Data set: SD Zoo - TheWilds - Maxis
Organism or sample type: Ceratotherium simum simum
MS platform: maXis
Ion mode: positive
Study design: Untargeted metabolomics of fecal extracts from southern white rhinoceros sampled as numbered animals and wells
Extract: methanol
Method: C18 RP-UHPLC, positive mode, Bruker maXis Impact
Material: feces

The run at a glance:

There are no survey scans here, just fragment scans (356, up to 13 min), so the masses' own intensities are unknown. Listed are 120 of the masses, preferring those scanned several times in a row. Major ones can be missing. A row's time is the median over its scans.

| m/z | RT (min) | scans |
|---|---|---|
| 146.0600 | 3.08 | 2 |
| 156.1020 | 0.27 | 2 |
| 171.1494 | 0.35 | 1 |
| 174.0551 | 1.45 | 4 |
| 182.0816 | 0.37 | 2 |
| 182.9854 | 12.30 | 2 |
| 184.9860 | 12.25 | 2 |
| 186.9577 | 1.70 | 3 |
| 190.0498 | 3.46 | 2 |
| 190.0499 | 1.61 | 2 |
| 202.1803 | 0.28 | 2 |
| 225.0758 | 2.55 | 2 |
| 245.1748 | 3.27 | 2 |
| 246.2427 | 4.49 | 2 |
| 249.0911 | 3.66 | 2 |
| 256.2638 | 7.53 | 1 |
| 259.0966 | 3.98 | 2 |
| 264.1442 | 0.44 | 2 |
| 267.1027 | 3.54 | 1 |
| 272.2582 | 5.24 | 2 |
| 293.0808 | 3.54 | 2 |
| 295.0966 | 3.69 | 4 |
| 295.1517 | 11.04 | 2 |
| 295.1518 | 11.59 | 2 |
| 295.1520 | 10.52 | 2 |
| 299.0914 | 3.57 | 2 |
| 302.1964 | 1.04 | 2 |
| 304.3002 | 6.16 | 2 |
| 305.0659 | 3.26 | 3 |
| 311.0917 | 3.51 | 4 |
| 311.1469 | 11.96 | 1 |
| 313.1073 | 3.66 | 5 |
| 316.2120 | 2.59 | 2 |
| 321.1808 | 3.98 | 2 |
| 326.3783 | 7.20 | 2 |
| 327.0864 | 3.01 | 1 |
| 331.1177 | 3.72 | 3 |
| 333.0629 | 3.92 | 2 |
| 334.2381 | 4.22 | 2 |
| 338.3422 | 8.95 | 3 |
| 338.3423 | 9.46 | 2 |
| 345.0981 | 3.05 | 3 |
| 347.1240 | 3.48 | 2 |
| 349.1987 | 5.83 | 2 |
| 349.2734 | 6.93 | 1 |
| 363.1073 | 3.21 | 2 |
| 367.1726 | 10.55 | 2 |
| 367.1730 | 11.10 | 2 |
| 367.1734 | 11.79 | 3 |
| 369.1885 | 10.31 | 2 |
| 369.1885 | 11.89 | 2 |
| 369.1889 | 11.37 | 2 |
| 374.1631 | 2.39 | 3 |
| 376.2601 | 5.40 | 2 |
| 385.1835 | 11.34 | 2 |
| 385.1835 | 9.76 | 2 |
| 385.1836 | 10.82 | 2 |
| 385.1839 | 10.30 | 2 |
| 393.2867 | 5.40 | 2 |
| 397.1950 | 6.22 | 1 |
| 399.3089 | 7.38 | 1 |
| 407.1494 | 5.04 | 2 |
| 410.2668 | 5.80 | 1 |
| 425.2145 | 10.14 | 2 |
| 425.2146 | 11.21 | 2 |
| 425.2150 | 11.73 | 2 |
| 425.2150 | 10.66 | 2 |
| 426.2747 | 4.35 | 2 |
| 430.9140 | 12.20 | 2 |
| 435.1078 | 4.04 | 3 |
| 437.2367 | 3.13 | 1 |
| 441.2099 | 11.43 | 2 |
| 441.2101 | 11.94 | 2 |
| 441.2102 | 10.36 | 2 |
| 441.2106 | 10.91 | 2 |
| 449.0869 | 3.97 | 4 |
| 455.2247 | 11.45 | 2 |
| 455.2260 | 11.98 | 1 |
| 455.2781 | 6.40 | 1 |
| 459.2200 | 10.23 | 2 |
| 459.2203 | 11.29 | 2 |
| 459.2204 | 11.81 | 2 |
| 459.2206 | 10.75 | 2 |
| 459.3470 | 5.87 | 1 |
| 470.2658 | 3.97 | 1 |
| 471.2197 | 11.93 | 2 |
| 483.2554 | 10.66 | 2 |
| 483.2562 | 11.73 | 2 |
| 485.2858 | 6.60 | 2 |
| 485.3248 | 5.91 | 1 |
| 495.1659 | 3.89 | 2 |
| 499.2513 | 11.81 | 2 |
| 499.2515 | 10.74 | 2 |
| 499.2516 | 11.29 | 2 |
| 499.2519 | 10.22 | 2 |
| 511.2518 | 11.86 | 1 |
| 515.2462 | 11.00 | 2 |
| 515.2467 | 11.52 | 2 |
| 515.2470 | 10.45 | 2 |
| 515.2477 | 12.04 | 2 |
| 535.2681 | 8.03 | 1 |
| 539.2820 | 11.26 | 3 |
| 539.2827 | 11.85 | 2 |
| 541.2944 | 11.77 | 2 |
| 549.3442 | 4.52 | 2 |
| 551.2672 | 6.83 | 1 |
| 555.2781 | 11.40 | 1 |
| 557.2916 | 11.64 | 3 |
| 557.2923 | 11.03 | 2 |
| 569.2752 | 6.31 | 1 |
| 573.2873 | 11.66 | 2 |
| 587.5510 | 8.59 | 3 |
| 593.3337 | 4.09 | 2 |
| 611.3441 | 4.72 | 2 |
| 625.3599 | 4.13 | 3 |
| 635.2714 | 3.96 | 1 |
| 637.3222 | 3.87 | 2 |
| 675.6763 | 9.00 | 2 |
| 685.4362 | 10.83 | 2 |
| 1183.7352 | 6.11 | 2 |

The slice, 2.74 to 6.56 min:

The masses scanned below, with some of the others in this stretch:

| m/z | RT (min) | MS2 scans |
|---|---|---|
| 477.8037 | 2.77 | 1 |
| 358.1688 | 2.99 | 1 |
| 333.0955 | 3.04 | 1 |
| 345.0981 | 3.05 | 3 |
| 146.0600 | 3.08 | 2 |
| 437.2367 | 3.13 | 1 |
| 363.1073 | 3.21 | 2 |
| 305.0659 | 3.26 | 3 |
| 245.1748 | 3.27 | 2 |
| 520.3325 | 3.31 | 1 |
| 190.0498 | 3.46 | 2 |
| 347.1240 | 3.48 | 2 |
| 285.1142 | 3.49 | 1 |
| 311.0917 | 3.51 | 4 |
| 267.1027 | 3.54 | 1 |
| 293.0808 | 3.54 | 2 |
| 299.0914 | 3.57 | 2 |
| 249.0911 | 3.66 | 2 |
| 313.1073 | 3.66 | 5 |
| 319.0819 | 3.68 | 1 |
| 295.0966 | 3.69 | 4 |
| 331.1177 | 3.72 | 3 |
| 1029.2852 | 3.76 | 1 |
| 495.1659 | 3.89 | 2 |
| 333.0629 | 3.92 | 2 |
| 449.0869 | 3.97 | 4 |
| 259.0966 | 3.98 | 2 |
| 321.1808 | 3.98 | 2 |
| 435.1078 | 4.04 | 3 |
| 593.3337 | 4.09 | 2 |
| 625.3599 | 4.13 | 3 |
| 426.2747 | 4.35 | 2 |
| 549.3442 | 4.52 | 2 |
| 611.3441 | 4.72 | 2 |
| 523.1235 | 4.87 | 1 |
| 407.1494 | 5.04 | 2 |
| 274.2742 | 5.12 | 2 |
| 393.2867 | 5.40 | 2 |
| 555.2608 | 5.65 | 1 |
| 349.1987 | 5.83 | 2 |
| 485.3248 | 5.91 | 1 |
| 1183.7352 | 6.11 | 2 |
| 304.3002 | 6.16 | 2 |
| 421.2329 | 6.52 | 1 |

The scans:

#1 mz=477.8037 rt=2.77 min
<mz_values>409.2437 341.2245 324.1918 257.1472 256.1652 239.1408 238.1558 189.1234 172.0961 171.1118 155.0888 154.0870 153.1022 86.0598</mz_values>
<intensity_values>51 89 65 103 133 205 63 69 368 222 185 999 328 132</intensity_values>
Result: Small ions: 154.0870 C8H12NO2+, 86.0598 C4H8NO+.

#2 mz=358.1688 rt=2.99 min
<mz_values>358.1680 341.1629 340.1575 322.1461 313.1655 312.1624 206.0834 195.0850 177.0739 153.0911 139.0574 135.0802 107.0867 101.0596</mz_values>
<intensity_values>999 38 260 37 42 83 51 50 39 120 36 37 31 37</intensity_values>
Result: Tentative composition C17H28NO5S+. Confidence 0.59.
Fragment ions: m/z 101.0596 C5H9O2+ | m/z 107.0867 C8H11+ | m/z 135.0802 C9H11O+ | m/z 139.0574 C8H11S+ | m/z 153.0911 C9H13O2+ | m/z 177.0739 C11H13S+ (loss of C6H15NO5) | m/z 195.0850 C11H15OS+ (loss of C6H13NO4) | m/z 312.1624 C16H26NO3S+ (loss of CH2O2) | m/z 322.1461 C17H24NO3S+ (loss of 2 H2O) | m/z 340.1575 C17H26NO4S+ (loss of H2O) | m/z 358.1680 precursor

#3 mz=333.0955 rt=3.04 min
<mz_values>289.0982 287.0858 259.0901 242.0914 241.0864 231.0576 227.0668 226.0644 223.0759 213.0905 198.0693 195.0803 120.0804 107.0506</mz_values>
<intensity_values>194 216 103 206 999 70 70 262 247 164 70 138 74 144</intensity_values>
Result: Reads as metal adduct ion. Confidence 0.54.

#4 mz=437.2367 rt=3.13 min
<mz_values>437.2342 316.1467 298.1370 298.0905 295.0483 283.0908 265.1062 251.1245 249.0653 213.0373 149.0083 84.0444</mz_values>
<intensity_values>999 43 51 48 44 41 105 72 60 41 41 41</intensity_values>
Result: Tentative composition C18H38NaO10+. Another ion of the same compound would help confirm this.

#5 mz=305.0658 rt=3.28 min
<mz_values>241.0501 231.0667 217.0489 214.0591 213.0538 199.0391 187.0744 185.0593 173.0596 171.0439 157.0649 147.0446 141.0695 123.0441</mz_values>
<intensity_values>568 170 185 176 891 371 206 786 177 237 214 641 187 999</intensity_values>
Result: C15H13O7+; most likely C15H12O7 as [M+H]+. No structure assigned. Confidence 0.86.
Chance of each structure for C15H12O7 [M+H]+: Pratenol B, O=C(O)C=C(C(=O)CC(=O)O)C1=Cc2ccc(O)cc2OC1: 10% | something else: 90%
Fragment ions: m/z 141.0695 C11H9+ (loss of C4H4O7) | m/z 147.0446 C9H7O2+ (loss of C6H6O5) | m/z 157.0649 C11H9O+ (loss of C4H4O6) | m/z 171.0439 C11H7O2+ (loss of C4H6O5) | m/z 173.0596 C11H9O2+ (loss of C4H4O5) | m/z 185.0593 C12H9O2+ (loss of C3H4O5) | m/z 199.0391 C12H7O3+ (loss of C3H6O4) | m/z 217.0489 C12H9O4+ (loss of C3H4O3) | m/z 231.0667 C13H11O4+ (loss of C2H2O3) | m/z 241.0501 C14H9O4+ (loss of CH2O2 + H2O)

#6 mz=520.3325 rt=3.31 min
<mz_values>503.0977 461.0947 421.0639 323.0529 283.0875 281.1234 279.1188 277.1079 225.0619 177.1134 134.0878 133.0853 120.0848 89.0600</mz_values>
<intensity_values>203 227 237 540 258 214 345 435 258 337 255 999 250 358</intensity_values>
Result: [M+NH4]+ of C22H46O12, probably undecaethylene glycol, OCCOCCOCCOCCOCCOCCOCCOCCOCCOCCOCCO. Confidence 0.76. Likely class: Organooxygen compounds.
Chance of each structure for C22H46O12 [M+NH4]+: undecaethylene glycol, OCCOCCOCCOCCOCCOCCOCCOCCOCCOCCOCCO: 76% | CCOC(O)COCCOCCOCCOCCOCCOCCOCCOCCOCCO: 4% | something else: 20%
Fragment ions: m/z 89.0600 C4H9O2+ (*CCOCCO) | m/z 133.0853 C6H13O3+ (*CCOCCOCCO) | m/z 177.1134 C8H17O4+ (*CCOCCOCCOCCO) | m/z 225.0619 C7H13O8+ | m/z 277.1079 C15H17O5+ | m/z 281.1234 C11H21O8+

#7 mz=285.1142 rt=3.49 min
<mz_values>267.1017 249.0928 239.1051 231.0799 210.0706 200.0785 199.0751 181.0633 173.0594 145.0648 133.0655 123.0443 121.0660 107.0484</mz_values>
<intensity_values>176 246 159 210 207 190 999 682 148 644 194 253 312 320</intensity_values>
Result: Neutral losses: 2 H2O to 249.0928.

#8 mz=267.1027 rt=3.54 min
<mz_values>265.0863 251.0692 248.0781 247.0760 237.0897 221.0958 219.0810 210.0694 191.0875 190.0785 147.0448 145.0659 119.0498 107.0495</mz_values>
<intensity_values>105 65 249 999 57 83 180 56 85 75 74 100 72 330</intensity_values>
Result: Reads as metal adduct ion. Confidence 0.63.

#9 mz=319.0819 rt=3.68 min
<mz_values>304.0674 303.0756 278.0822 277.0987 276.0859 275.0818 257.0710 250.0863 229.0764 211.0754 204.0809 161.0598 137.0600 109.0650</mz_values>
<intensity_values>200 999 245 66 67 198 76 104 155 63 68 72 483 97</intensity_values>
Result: Tentative composition C16H15O7+. Some main peaks are unassigned, so the spectrum may be mixed.

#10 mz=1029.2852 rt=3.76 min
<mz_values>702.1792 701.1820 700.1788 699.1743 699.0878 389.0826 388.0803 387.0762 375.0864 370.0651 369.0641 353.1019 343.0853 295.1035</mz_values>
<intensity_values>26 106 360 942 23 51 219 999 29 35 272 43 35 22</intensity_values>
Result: C46H54NaO25+; most likely C46H54O25 as [M+Na]+. No structure assigned. Another ion of the same compound would help confirm this. Confidence 0.80.
Fragment ions: m/z 369.0641 C10H18NaO13+

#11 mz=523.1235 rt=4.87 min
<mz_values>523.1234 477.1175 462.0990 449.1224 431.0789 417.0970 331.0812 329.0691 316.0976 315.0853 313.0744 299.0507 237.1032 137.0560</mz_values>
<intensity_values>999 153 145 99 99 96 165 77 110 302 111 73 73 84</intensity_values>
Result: C27H23O11+; most likely C27H22O11 as [M+H]+. No structure assigned. This scan alone may not settle the call. Confidence 0.88.
Fragment ions: m/z 315.0853 C17H15O6+ | m/z 331.0812 C17H15O7+ (loss of C10H8O4) | m/z 417.0970 C24H17O7+ (loss of C3H6O4) | m/z 431.0789 C24H15O8+ (loss of C3H8O3) | m/z 449.1224 C25H21O8+ (loss of C2H2O3) | m/z 477.1175 C26H21O9+ (loss of CH2O2) | m/z 523.1234 precursor

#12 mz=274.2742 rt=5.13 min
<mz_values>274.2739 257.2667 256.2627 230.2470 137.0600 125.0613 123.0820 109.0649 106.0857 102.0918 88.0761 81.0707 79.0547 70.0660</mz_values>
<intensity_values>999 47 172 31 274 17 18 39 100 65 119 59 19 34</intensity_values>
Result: Ion formula C16H36NO2+; adduct and structure open. Confidence 1.00.
Fragment ions: m/z 79.0547 C6H7+ | m/z 81.0707 C6H9+ | m/z 230.2470 C14H32NO+ (loss of C2H4O) | m/z 256.2627 C16H34NO+ (loss of H2O) | m/z 274.2739 precursor

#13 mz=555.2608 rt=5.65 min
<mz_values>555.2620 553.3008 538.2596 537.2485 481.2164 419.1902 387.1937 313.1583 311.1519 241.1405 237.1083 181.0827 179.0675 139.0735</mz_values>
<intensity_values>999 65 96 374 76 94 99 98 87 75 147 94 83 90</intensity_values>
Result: Ranked ion formulas (unconfirmed): C30H34F3N4O3+ 0.17.

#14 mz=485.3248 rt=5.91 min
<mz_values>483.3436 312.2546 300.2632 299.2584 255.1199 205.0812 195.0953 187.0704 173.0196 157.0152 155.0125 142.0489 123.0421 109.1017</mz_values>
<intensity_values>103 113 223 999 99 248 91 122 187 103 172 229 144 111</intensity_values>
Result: C25H45N2O7+; most likely C25H44N2O7 as [M+H]+. No structure assigned. This scan alone may not settle the call. Confidence 0.78.
Fragment ions: m/z 109.1017 C8H13+ | m/z 173.0196 C5H5N2O5+ | m/z 205.0812 C7H13N2O5+ | m/z 255.1199 C8H19N2O7+ | m/z 299.2584 C18H35O3+ (loss of C7H10N2O4) | m/z 312.2546 C18H34NO3+ (loss of C7H11NO4)

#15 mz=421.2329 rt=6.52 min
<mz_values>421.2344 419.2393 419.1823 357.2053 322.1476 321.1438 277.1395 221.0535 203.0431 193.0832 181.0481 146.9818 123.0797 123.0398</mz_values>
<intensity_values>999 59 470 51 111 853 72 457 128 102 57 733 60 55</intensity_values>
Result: Tri(butoxyethyl)phosphate, CCCCOCCOP(=O)(OCCOCCCC)OCCOCCCC or a close isomer (C18H39O7P, [M+Na]+). Confidence 0.91. Likely class: Organic phosphoric acids and derivatives. This scan alone may not settle the call.
Chance of each structure for C18H39O7P [M+Na]+: Tri(butoxyethyl)phosphate, CCCCOCCOP(=O)(OCCOCCCC)OCCOCCCC: 42% | something else: 58%
Fragment ions: m/z 123.0797 C8H11O+ | m/z 146.9818 C2H5NaO4P+ | m/z 321.1438 C12H27NaO6P+ (loss of C6H12O) | m/z 357.2053 C15H34O7P+ (loss of C3H5Na) | m/z 421.2344 precursor

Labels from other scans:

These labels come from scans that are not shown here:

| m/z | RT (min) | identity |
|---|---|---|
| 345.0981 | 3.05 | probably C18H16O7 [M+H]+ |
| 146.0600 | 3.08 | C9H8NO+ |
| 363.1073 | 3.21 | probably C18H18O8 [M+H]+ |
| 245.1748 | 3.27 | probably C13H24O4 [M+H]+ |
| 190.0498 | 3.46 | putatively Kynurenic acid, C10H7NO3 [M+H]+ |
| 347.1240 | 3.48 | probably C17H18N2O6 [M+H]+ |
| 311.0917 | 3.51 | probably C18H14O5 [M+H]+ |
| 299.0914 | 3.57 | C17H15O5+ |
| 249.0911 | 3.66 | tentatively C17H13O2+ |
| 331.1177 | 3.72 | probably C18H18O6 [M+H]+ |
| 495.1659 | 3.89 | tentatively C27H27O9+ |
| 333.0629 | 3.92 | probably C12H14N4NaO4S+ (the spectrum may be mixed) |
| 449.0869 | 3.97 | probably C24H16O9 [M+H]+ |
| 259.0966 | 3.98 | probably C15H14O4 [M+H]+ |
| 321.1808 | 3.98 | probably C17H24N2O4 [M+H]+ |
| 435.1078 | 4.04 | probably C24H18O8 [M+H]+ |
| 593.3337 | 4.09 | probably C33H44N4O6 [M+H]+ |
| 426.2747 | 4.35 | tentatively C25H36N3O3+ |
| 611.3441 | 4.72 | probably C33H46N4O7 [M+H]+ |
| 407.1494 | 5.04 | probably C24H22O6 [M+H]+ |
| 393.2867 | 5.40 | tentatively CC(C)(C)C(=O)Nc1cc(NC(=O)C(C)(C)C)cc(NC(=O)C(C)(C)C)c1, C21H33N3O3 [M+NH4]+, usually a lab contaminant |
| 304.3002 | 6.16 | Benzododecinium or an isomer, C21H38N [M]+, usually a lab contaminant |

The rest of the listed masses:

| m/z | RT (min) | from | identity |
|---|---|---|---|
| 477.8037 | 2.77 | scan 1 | unassigned |
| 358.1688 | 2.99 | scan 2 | tentatively C17H28NO5S+ |
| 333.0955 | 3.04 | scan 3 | probably a metal adduct ion |
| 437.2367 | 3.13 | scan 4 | tentatively C18H38NaO10+ |
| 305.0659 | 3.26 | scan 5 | probably C15H12O7 [M+H]+ |
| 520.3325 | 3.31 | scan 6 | likely undecaethylene glycol, C22H46O12 [M+NH4]+, usually a lab contaminant |
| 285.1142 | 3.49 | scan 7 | unassigned |
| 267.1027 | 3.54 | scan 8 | probably a metal adduct ion |
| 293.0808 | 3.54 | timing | probably [M+H-H2O]+ of the molecule that gives 311.0917 (C18H14O5) |
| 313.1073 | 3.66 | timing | probably [M+H-H2O]+ of the molecule that gives 331.1177 (C18H18O6) |
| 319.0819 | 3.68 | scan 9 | tentatively C16H15O7+ (the spectrum may be mixed) |
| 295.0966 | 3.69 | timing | probably [M+H-2H2O]+ of the molecule that gives 331.1177 (C18H18O6) |
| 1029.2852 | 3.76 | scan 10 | probably C46H54O25 [M+Na]+ |
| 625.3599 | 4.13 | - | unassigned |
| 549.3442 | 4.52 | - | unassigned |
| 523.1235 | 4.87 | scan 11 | probably C27H22O11 [M+H]+ |
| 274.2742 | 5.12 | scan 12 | C16H36NO2+ |
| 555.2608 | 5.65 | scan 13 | unassigned |
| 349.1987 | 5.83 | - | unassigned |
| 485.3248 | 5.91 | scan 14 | probably C25H44N2O7 [M+H]+ |
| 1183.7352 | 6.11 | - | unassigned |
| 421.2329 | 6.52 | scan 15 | likely Tri(butoxyethyl)phosphate or an isomer, C18H39O7P [M+Na]+, usually a lab contaminant |

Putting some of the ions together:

- At 3.51 min, 2 masses probably come from one molecule, C18H14O5: 311.0917 [M+H]+ and 293.0808 [M+H-H2O]+.
- At 3.72 min, 3 masses probably come from one molecule, C18H18O6: 331.1177 [M+H]+, 313.1073 [M+H-H2O]+ and 295.0966 [M+H-2H2O]+.